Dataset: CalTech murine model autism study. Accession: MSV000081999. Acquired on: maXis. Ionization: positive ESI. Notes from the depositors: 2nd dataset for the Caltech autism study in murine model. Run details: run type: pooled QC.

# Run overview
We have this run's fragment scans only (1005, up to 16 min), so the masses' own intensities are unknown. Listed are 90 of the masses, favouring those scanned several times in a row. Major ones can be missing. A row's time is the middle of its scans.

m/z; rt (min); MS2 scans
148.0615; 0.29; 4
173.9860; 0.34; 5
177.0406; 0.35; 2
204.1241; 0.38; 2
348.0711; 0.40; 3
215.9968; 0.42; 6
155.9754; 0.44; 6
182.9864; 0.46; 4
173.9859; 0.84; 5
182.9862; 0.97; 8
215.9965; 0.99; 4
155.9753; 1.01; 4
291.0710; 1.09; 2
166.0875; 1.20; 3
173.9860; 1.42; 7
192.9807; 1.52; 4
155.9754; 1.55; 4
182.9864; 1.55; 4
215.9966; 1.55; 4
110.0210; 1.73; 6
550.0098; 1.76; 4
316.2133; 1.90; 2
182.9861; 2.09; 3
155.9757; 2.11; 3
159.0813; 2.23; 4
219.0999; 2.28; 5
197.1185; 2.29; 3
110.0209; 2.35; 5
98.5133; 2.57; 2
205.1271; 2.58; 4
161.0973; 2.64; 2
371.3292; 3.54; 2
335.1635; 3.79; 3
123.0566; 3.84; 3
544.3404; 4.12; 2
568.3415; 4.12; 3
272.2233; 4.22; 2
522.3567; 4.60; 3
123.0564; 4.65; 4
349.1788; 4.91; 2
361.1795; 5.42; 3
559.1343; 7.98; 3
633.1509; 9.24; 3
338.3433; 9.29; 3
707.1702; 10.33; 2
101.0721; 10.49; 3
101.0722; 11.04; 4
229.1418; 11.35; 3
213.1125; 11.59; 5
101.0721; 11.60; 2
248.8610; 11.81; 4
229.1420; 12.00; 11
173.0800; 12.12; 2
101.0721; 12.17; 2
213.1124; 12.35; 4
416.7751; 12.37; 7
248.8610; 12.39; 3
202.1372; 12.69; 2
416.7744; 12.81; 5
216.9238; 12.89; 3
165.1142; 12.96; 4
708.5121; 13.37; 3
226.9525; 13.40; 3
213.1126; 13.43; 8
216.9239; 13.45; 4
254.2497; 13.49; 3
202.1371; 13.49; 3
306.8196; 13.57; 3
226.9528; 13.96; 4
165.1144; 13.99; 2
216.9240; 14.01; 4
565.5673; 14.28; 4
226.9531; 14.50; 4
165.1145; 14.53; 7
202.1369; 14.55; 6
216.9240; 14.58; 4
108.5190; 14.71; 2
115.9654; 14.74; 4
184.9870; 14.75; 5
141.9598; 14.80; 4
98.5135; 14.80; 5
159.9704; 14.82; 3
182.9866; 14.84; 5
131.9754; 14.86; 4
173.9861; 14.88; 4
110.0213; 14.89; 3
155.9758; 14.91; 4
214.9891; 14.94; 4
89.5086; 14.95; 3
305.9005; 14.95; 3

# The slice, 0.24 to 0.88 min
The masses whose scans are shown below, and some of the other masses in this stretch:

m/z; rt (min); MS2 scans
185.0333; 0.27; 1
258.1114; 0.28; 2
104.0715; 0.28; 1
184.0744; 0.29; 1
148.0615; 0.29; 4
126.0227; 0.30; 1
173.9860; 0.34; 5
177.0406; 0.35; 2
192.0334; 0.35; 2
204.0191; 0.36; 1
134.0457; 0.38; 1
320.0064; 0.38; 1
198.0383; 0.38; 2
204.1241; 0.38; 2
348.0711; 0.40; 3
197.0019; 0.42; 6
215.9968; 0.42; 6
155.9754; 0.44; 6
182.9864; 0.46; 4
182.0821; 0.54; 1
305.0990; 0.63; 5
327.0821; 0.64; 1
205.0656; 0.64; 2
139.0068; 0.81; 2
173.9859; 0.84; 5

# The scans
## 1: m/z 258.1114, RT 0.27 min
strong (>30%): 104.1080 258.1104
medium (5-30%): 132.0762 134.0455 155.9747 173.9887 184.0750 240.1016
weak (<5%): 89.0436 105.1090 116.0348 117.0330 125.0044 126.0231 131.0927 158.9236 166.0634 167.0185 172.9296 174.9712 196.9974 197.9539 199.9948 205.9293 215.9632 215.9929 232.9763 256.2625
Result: Best ion formula, uncertain: C8H21NO6P+.

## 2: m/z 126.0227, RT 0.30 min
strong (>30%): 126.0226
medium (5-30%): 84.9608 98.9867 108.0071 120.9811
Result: Best ion formula, uncertain: C2H8NO3S+. A better scan would help confirm this.

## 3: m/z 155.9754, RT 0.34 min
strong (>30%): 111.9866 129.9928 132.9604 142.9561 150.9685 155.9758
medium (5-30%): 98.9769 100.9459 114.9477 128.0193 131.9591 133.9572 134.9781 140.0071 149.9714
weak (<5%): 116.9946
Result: Likely inorganic or metal-containing ion. Confidence 0.80.

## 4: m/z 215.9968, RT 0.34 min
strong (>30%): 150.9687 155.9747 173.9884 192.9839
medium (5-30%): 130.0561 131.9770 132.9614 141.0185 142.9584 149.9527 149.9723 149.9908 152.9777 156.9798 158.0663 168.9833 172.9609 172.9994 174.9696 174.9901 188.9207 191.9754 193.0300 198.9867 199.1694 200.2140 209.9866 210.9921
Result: Likely inorganic or metal-containing ion. Confidence 0.80.

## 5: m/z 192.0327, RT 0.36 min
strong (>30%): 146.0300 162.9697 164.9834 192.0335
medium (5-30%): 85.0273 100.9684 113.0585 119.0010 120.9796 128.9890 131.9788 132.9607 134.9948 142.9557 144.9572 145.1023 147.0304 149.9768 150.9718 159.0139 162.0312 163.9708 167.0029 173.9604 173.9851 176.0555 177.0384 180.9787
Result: Best ion formula, uncertain: C6H10NO4S+. A better scan would help confirm this. Much of the strong signal is not assigned to this ion.

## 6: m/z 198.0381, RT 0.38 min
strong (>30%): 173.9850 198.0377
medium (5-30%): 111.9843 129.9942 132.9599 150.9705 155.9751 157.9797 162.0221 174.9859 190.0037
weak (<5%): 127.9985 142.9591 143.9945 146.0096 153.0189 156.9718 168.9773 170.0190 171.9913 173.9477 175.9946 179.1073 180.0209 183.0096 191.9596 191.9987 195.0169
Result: Likely inorganic or metal-containing ion. Confidence 0.80.

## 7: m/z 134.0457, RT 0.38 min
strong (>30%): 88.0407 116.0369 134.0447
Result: Best ion formula, uncertain: C4H8NO4+. A better scan would help confirm this.

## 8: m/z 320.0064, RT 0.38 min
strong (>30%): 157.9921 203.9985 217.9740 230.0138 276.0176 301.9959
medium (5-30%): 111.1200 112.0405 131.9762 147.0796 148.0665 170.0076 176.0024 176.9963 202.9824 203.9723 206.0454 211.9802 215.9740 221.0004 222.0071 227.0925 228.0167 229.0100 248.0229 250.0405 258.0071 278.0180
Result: Precursor loses H2O to 301.9959, CO2 to 276.0176.

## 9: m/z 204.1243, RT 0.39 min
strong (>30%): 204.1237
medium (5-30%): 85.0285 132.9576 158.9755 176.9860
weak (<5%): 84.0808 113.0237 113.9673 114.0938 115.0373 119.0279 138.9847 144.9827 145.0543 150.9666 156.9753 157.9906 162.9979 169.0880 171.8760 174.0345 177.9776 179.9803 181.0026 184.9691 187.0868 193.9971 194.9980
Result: Composition C9H18NO4+; not identified further. A better scan would help confirm this.

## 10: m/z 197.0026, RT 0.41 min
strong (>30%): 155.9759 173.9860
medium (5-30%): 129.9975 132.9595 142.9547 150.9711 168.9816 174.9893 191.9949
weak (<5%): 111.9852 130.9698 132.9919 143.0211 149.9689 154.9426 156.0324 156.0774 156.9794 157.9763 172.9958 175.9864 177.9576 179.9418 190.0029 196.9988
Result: Likely inorganic or metal-containing ion. Confidence 0.80.

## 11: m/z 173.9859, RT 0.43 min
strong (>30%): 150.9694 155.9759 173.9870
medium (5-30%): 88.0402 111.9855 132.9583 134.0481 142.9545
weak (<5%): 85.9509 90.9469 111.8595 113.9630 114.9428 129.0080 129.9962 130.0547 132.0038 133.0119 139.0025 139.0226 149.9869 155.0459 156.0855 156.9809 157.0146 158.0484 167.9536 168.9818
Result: Likely inorganic or metal-containing ion. Confidence 0.80.

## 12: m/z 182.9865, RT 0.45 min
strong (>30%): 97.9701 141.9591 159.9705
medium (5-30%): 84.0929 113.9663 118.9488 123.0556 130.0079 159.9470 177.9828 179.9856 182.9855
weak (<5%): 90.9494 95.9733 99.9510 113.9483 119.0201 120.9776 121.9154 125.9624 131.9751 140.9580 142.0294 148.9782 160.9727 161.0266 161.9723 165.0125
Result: Likely inorganic or metal-containing ion. Confidence 0.80.

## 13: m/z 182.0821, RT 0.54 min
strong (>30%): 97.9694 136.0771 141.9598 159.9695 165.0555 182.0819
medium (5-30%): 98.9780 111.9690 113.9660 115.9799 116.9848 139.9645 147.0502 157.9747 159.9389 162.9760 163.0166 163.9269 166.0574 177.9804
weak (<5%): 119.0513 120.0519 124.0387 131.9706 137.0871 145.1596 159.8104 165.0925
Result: Best ion formula, uncertain: C9H12NO3+. Much of the strong signal is not assigned to this ion.

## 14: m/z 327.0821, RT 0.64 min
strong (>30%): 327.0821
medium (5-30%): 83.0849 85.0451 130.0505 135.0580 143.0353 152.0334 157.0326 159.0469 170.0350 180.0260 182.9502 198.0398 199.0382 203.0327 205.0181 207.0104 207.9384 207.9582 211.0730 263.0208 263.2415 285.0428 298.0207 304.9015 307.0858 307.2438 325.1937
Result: Best ion formula, uncertain: C11H16N2NaO8+. A better scan would help confirm this.

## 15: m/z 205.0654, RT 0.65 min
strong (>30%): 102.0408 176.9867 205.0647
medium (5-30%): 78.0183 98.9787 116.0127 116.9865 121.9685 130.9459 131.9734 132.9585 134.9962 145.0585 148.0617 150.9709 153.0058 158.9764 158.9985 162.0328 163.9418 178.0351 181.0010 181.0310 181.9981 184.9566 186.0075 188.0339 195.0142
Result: Composition C7H13N2O3S+; not identified further. A better scan would help confirm this. Much of the strong signal is not assigned to this ion.

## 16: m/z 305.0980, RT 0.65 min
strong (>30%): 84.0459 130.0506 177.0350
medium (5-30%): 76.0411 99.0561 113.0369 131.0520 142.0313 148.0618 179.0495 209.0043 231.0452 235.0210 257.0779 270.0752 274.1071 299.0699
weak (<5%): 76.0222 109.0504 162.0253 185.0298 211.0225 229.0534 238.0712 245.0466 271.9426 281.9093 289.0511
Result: Ion C11H17N2O8+, likely [M+H]+ of C11H16N2O8; structure open.

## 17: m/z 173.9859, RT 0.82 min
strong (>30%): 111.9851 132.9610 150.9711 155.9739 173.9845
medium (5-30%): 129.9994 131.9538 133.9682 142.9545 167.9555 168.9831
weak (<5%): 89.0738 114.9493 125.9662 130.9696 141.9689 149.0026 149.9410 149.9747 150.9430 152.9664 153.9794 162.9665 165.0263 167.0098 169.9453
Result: Likely inorganic or metal-containing ion. Confidence 0.80.

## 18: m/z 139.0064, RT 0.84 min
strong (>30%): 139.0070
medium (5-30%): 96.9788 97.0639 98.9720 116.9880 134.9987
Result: Likely inorganic or metal-containing ion. A better scan would help confirm this. Confidence 0.74.

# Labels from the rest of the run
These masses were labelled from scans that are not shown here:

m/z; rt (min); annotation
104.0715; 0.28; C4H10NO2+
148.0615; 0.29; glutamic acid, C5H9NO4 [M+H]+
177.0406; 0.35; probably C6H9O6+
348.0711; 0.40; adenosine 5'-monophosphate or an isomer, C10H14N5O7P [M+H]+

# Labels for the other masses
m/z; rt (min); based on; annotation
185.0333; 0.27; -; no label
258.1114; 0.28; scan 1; tentatively C8H21NO6P+
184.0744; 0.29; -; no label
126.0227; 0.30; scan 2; tentatively C2H8NO3S+
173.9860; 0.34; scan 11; probably an inorganic or metal-containing ion
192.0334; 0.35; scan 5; tentatively C6H10NO4S+ (the spectrum may be mixed)
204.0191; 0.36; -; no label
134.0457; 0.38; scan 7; tentatively C4H8NO4+
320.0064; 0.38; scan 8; no label
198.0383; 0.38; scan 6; probably an inorganic or metal-containing ion
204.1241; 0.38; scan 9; probably C9H18NO4+
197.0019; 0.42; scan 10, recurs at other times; probably an inorganic or metal-containing ion (perhaps background, or a peak's tail)
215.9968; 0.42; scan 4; probably an inorganic or metal-containing ion
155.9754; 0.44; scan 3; probably an inorganic or metal-containing ion
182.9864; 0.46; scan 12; probably an inorganic or metal-containing ion
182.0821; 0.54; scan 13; tentatively C9H12NO3+ (the spectrum may be mixed)
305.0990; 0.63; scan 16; probably C11H16N2O8 [M+H]+
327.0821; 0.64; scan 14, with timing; probably [M+Na]+ of the molecule that gives 305.0990 (C11H16N2O8)
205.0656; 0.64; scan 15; probably C7H13N2O3S+ (the spectrum may be mixed)
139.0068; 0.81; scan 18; probably an inorganic or metal-containing ion
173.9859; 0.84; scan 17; probably an inorganic or metal-containing ion

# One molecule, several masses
- At 0.63 min, 2 masses probably come from one molecule, C11H16N2O8: 305.0990 [M+H]+ and 327.0821 [M+Na]+.